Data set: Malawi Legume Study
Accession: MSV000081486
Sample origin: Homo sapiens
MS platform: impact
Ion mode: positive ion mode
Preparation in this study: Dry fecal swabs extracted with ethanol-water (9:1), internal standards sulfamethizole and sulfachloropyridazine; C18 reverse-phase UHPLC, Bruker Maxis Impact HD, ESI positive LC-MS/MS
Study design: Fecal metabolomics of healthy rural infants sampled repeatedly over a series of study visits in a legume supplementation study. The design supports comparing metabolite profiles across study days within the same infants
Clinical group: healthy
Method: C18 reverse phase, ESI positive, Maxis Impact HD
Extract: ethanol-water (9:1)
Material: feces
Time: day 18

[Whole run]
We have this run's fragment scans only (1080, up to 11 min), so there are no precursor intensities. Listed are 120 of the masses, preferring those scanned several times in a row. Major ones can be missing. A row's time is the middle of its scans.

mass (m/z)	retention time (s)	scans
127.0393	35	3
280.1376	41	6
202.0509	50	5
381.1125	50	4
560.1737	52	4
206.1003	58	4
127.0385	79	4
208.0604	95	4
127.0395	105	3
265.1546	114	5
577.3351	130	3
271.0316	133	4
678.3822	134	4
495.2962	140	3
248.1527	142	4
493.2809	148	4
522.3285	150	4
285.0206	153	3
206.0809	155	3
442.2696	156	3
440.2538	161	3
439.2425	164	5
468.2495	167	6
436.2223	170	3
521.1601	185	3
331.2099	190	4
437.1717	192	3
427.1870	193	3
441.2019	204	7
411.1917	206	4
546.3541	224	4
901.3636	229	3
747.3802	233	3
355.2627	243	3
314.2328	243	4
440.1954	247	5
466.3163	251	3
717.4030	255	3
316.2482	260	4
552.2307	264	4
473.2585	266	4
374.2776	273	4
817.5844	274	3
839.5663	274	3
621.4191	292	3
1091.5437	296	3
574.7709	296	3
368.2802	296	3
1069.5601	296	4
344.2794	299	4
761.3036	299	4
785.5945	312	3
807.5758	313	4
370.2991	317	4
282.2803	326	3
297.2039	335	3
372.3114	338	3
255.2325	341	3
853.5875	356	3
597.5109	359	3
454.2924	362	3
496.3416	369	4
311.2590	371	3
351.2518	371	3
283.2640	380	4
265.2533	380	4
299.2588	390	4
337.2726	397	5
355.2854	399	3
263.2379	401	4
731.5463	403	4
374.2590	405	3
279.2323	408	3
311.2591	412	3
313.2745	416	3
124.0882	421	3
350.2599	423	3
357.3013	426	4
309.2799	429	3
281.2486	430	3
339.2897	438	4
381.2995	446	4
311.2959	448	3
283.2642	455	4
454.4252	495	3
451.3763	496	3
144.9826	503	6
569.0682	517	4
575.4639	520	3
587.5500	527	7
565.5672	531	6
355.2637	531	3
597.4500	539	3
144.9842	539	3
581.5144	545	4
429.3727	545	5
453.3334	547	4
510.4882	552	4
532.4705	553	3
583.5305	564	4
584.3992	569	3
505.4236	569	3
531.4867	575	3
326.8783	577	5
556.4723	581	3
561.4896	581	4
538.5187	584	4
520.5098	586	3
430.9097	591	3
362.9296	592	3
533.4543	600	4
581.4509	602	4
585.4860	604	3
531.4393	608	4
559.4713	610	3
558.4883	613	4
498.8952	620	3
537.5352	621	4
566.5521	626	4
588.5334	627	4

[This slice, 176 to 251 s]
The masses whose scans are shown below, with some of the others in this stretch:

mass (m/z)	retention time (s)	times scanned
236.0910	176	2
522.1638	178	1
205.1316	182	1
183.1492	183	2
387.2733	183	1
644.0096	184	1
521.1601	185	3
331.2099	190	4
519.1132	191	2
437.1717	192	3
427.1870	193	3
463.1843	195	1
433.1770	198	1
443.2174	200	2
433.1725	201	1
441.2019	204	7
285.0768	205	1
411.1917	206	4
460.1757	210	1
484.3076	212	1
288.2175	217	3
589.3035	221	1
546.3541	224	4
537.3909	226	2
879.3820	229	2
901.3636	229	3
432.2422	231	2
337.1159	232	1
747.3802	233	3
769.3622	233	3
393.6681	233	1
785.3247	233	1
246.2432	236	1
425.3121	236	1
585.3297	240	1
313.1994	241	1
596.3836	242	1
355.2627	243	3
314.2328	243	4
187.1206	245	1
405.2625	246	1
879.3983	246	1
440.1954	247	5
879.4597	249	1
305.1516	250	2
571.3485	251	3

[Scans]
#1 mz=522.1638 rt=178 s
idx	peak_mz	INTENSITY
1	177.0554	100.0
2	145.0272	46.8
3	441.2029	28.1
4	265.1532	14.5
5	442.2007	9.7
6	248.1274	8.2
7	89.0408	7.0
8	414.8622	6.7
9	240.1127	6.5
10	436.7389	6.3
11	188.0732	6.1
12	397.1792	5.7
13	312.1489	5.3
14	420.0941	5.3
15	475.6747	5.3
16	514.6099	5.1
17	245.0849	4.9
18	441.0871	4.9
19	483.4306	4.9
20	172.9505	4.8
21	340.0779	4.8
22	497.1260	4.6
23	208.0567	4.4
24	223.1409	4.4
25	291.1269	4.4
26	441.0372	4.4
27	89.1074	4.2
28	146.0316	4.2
Ion formula probably C24H28NO12+. A better scan would help confirm this.
Peaks:
- m/z 177.0554 C10H9O3+
- m/z 420.0941 C19H18NO10+
- m/z 441.0871 C22H17O10+

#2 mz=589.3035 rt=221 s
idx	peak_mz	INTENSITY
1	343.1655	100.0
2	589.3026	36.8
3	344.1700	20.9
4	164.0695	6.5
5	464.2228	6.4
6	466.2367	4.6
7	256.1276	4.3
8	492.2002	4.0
C33H41N4O6+; most likely C33H40N4O6 as [M+H]+. No structure assigned.
Chance of each structure for C33H40N4O6 [M+H]+:
- C=CC1=C(C)C(CC2=NC(=Cc3[nH]c(CC4NC(=O)C(C)=C4CC)c(C)c3CCC(=O)O)C(CCC(=O)O)=C2C)NC1=O 0.45
- C=CC1=C(C)C(=O)NC1CC1=NC(=Cc2[nH]c(CC3NC(=O)C(CC)=C3C)c(C)c2CCC(=O)O)C(CCC(=O)O)=C1C 0.07
- something else 0.48

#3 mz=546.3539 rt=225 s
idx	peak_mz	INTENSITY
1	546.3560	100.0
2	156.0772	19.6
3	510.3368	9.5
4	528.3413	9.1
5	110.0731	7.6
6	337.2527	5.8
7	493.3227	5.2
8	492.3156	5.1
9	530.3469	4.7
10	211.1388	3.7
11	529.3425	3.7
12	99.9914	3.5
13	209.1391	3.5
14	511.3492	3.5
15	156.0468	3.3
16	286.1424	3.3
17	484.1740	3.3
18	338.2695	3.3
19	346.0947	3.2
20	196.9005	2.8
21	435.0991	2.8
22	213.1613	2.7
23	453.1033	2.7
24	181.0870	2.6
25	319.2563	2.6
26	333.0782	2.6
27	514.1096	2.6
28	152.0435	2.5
[M+H]+ of C30H47N3O6; a weak lead is His-CA, CC(CCC(=O)NC(Cc1cnc[nH]1)C(=O)O)C1CCC2C3C(O)CC4CC(O)CCC4(C)C3CC(O)C12C or something close to it.

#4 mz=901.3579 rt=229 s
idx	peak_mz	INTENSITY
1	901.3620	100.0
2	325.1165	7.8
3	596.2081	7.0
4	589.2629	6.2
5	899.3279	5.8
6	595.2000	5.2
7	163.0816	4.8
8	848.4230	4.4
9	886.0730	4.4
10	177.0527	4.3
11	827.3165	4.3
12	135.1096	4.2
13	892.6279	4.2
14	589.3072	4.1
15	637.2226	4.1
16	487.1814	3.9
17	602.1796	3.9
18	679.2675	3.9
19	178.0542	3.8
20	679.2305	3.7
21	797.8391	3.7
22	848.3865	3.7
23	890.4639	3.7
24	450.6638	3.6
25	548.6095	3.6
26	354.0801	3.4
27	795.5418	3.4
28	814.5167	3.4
Ion formula probably C48H54N4NaO12+. Another ion of the same compound would help confirm this.
Peaks:
- m/z 848.3865 C48H54N3O11+ (loss of NNaO)
- m/z 901.3620 C48H54N4NaO12+ (precursor)

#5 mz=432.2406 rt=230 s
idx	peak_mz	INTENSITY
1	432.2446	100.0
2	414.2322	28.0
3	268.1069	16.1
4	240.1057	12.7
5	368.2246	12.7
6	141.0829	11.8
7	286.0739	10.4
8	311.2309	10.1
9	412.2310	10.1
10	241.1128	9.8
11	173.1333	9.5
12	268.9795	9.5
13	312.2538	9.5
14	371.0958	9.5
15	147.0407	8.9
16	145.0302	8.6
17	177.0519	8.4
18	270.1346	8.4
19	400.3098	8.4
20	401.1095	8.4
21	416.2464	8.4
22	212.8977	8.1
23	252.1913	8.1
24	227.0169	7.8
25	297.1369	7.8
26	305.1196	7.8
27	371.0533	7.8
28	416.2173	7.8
Losses from the precursor: H2O to 414.2322, CH2O2 + H2O to 368.2246. Small ions: 173.1333 C13H17+.

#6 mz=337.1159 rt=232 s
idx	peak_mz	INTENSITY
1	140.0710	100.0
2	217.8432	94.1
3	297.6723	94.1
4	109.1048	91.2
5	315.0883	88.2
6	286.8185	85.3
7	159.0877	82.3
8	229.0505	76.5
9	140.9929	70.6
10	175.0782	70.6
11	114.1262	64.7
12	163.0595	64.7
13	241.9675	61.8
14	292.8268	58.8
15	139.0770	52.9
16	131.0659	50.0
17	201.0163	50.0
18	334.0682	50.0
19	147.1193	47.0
Ion formula probably C17H18N2NaO4+. Another ion of the same compound would help confirm this.

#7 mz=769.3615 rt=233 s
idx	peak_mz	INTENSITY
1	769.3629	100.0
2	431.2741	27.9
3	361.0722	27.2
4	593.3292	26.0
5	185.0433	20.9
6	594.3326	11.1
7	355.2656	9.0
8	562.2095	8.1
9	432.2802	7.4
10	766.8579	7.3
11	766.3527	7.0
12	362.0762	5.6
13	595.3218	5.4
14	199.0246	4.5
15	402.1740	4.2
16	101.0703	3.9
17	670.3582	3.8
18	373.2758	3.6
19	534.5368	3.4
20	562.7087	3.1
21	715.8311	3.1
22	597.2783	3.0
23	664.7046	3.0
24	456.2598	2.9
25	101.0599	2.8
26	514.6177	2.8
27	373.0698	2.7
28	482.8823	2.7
Ion formula probably C36H58NaO16+.
Peaks:
- m/z 101.0599 C5H9O2+
- m/z 185.0433 C6H10NaO5+
- m/z 199.0246 C8H7O6+
- m/z 355.2656 C24H35O2+
- m/z 593.3292 C30H50NaO10+
- m/z 595.3218 C24H51O16+
- m/z 769.3629 C36H58NaO16+ (precursor)

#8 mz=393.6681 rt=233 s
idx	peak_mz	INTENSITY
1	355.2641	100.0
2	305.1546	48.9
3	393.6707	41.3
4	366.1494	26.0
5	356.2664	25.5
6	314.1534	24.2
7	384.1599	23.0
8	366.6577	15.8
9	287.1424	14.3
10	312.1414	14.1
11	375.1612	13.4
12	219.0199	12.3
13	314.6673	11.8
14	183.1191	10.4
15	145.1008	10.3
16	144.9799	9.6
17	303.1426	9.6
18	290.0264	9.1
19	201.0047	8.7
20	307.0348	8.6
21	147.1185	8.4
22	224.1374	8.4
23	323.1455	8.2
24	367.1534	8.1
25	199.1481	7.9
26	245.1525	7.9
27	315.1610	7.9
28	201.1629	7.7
Losses from the precursor: HCN to 366.6577. Small ions: 147.1185 C11H15+.

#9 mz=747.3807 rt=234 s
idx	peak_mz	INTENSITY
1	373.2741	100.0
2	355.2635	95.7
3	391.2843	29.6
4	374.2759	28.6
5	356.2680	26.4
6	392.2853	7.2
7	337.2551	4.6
C36H59O16+; most likely C36H58O16 as [M+H]+. No structure assigned.
Peaks:
- m/z 337.2551 C24H33O+
- m/z 355.2635 C24H35O2+
- m/z 373.2741 C24H37O3+
- m/z 391.2843 C24H39O4+
Chance of each structure for C36H58O16 [M+H]+:
- CC(CCC(=O)O)C1CCC2C3C(O)CC4CC(OC5OC(C(=O)O)C(OC6OC(CO)C(O)C(O)C6O)C(O)C5O)CCC4(C)C3CC(O)C12C (in silico) 0.09
- CC(CCC(=O)O)C1CCC2C3C(O)CC4CC(OC5OC(C(=O)O)C(O)C(OC6OC(CO)C(O)C(O)C6O)C5O)CCC4(C)C3CC(O)C12C (in silico) 0.07
- something else 0.84

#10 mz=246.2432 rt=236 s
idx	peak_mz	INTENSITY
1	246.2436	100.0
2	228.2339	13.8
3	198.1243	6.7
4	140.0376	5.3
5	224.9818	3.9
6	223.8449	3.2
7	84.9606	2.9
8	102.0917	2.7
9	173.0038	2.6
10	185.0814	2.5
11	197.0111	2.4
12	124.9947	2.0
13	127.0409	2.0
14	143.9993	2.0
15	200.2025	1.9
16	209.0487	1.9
C14H32NO2+; most likely C14H31NO2 as [M+H]+. No structure assigned.

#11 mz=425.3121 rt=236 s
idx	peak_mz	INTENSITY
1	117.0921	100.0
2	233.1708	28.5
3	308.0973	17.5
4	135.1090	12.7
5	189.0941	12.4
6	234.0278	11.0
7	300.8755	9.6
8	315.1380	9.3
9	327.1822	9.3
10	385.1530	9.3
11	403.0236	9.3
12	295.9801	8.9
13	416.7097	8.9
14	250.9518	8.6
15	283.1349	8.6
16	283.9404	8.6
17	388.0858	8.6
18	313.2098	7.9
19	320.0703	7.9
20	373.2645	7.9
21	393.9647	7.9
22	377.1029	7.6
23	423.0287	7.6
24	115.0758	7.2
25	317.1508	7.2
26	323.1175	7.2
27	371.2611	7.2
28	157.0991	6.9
Likely PPG (7), CC(O)COC(C)COC(C)COC(C)COC(C)COC(C)COC(C)CO (C21H44O8, [M+H]+). Likely class: Organooxygen compounds.
Peaks:
- m/z 115.0758 C6H11O2+
- m/z 117.0921 C6H13O2+
Chance of each structure for C21H44O8 [M+H]+:
- PPG (7), CC(O)COC(C)COC(C)COC(C)COC(C)COC(C)COC(C)CO 0.79
- something else 0.21

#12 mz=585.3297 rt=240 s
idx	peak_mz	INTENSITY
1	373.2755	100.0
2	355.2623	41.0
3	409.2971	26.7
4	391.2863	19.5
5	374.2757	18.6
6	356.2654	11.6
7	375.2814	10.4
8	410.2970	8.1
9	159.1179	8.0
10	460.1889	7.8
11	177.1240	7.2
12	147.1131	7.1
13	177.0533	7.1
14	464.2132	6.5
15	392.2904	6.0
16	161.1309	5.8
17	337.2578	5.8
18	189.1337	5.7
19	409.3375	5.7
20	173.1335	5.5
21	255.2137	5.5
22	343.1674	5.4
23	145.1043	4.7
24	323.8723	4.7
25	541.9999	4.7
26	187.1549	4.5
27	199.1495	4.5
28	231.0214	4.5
Likely Cholic acid glucuronide, CC(CCC(=O)O)C1CCC2C3C(O)CC4CC(OC5OC(C(=O)O)C(O)C(O)C5O)CCC4(C)C3CC(O)C12C or a close isomer (C30H48O11, [M+H]+).
Peaks:
- m/z 159.1179 C12H15+
- m/z 173.1335 C13H17+
- m/z 199.1495 C15H19+
- m/z 255.2137 C19H27+
- m/z 337.2578 C17H37O6+
- m/z 355.2623 C24H35O2+
- m/z 373.2755 C24H37O3+
- m/z 391.2863 C24H39O4+
- m/z 409.2971 C24H41O5+

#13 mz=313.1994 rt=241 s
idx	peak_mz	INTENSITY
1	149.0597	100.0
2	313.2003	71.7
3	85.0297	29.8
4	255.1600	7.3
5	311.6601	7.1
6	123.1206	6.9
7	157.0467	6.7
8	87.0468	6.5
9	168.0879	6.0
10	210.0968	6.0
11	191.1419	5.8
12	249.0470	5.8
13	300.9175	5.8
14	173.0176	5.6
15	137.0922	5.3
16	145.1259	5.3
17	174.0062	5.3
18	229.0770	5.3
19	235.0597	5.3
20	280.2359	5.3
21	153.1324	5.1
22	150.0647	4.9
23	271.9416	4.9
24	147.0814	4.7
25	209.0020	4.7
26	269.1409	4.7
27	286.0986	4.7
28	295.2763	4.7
Ion formula probably C17H29O5+. A better scan would help confirm this.
Peaks:
- m/z 85.0297 C4H5O2+
- m/z 147.0814 C10H11O+
- m/z 149.0597 C9H9O2+
- m/z 255.1600 C14H23O4+ (loss of C3H6O)
- m/z 269.1409 C14H21O5+ (loss of C3H8)
- m/z 313.2003 C17H29O5+ (precursor)
Chance of each structure for C17H28O5 [M+H]+:
- Arteether, CCOC1OC2OC3(C)CCC4C(C)CCC(C1C)C24OO3 0.18
- 7-O-methylkoninginin D, CCCCCCC(O)C1CC(OC)C2=C(O1)C(O)CCC2=O 0.03
- something else 0.79

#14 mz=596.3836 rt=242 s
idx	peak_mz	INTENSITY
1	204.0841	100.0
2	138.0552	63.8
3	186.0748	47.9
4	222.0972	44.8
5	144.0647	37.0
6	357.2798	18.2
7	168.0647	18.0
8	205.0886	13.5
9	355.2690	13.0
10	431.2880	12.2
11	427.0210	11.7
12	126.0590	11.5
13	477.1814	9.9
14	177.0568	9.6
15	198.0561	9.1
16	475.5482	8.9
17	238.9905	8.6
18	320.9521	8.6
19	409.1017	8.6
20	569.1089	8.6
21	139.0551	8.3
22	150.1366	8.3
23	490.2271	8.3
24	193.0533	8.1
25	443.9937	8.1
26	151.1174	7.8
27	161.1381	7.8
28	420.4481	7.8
Ion formula probably C32H54NO9+. A better scan would help confirm this.

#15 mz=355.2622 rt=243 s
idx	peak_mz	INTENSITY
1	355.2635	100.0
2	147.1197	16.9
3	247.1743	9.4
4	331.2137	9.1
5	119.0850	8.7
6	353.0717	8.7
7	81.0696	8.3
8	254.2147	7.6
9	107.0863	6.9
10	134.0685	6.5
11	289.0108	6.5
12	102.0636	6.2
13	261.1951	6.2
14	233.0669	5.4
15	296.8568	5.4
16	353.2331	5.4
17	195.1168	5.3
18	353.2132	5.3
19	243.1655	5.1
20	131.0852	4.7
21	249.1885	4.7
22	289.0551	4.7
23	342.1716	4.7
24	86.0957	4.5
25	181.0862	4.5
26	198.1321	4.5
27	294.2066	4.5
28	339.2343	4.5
Small ions: 107.0863 C8H11+, 86.0957 C5H12N+. Often a marker: 86.0957 (leucine or isoleucine immonium); isomers are possible.

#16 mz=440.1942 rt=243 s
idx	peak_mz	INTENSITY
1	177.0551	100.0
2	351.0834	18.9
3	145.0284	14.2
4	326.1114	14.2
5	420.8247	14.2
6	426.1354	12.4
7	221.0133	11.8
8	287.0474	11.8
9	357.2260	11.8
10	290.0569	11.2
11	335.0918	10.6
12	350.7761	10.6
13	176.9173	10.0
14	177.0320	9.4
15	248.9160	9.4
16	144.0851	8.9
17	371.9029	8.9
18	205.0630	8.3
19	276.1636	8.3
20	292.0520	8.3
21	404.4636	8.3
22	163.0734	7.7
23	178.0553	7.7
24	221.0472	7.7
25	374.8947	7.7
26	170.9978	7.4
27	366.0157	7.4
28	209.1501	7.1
Ion formula probably C21H30NO9+. A better scan would help confirm this.
Peaks:
- m/z 145.0284 C9H5O2+
- m/z 177.0551 C10H9O3+
- m/z 221.0472 C11H9O5+

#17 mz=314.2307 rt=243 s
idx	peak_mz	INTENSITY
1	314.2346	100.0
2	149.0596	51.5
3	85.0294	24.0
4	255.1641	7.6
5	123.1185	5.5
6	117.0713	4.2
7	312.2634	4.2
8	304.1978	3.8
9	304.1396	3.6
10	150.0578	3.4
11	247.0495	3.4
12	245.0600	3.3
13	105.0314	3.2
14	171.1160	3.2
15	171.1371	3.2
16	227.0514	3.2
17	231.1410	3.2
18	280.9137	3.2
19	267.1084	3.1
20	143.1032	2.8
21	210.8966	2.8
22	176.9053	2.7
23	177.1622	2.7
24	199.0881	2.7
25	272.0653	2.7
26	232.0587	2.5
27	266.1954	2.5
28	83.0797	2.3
Ion formula C17H32NO4+; adduct and structure open. A better scan would help confirm this.
Peaks:
- m/z 85.0294 C4H5O2+
- m/z 117.0713 C9H9+
- m/z 123.1185 C9H15+
- m/z 149.0596 C9H9O2+
- m/z 314.2346 C17H32NO4+ (precursor)

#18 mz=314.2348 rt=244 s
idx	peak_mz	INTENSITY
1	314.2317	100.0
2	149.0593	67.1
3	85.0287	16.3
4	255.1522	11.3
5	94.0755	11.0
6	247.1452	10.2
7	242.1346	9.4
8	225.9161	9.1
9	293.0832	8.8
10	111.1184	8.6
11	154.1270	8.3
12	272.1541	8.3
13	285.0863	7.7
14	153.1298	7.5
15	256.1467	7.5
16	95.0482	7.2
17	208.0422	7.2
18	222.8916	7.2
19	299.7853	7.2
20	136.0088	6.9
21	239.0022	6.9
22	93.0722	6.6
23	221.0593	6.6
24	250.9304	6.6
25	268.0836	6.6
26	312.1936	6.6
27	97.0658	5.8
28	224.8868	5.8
Ion formula C17H32NO4+; adduct and structure open. A better scan would help confirm this.

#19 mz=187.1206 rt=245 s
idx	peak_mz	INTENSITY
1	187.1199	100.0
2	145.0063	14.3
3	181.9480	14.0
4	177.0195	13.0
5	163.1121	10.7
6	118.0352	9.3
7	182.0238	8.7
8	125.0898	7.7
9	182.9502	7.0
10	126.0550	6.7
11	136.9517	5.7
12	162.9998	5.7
Ion formula C10H16N2Na+; adduct and structure open. Another ion of the same compound would help confirm this.

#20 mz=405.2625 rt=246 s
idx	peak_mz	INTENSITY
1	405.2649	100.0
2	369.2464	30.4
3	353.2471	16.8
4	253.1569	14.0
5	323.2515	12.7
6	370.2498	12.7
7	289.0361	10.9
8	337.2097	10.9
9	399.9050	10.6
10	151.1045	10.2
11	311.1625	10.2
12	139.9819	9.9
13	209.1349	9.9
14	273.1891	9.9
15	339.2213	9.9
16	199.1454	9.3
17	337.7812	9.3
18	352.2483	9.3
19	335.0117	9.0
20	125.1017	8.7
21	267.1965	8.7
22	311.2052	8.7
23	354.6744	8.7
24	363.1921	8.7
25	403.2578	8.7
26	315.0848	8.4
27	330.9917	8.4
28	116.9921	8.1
Ion formula C24H37O5+; adduct and structure open. A better scan would help confirm this.

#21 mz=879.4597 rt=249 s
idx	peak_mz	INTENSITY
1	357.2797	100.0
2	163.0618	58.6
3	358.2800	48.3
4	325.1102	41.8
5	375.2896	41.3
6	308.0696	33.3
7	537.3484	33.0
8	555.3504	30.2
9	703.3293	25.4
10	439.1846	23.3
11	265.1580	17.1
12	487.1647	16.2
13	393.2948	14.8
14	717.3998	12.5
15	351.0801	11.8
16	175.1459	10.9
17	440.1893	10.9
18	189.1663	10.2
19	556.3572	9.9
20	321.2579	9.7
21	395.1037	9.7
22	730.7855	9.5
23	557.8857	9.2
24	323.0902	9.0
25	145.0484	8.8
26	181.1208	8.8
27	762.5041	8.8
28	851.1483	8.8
Ion formula probably C42H71O19+.
Peaks:
- m/z 163.0618 C6H11O5+
- m/z 189.1663 C14H21+
- m/z 265.1580 C19H21O+
- m/z 321.2579 C24H33+
- m/z 325.1102 C19H17O5+
- m/z 357.2797 C24H37O2+
- m/z 375.2896 C24H39O3+
- m/z 395.1037 C11H23O15+
- m/z 439.1846 C18H31O12+
- m/z 487.1647 C18H31O15+
- m/z 537.3484 C30H49O8+

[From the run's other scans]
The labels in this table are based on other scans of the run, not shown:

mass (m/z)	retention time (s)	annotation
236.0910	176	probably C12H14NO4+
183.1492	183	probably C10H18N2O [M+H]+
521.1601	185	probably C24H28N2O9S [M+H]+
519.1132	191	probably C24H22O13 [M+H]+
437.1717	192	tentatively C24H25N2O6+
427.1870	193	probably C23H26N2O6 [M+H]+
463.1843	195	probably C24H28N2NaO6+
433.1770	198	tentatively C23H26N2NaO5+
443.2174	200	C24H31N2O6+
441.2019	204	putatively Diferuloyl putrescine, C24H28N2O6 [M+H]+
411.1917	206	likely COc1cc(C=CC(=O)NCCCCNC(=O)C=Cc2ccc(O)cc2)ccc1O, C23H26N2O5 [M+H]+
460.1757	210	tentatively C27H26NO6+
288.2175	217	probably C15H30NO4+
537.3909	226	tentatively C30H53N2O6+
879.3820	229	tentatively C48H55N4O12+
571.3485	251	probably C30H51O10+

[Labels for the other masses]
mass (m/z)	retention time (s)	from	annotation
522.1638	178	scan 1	tentatively C24H28NO12+
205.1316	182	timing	probably [M+Na]+ of the molecule that gives 183.1492 (C10H18N2O)
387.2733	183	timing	probably [2M+Na]+ of the molecule that gives 183.1492 (C10H18N2O)
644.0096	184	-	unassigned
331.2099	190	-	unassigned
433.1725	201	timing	probably [M+Na]+ of the molecule that gives 411.1917 (C23H26N2O5)
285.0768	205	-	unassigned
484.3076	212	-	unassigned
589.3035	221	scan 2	probably C33H40N4O6 [M+H]+
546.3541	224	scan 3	tentatively His-CA or an isomer, C30H47N3O6 [M+H]+
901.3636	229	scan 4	tentatively C48H54N4NaO12+
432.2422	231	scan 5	unassigned
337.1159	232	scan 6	tentatively C17H18N2NaO4+
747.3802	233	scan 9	probably C36H58O16 [M+H]+
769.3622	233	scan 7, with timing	probably [M+Na]+ of the molecule that gives 747.3802 (C36H58O16)
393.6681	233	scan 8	unassigned
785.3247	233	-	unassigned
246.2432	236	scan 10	probably C14H31NO2 [M+H]+
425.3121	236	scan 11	likely PPG (7), C21H44O8 [M+H]+, usually a lab contaminant
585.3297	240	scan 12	likely Cholic acid glucuronide or an isomer, C30H48O11 [M+H]+
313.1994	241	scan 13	tentatively C17H29O5+
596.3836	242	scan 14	tentatively C32H54NO9+
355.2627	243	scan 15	unassigned
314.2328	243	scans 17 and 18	probably C17H32NO4+
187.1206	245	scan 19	probably C10H16N2Na+
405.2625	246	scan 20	probably C24H37O5+
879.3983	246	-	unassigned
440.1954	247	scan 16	tentatively C21H30NO9+
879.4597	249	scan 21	tentatively C42H71O19+
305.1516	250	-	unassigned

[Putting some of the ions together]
- At 183 s, 3 masses probably come from one molecule, C10H18N2O: 183.1492 [M+H]+, 205.1316 [M+Na]+ and 387.2733 [2M+Na]+.
- At 206 s, 2 masses probably come from one molecule, likely COc1cc(C=CC(=O)NCCCCNC(=O)C=Cc2ccc(O)cc2)ccc1O (C23H26N2O5): 411.1917 [M+H]+ and 433.1725 [M+Na]+.
- At 233 s, 2 masses probably come from one molecule, C36H58O16: 747.3802 [M+H]+ and 769.3622 [M+Na]+.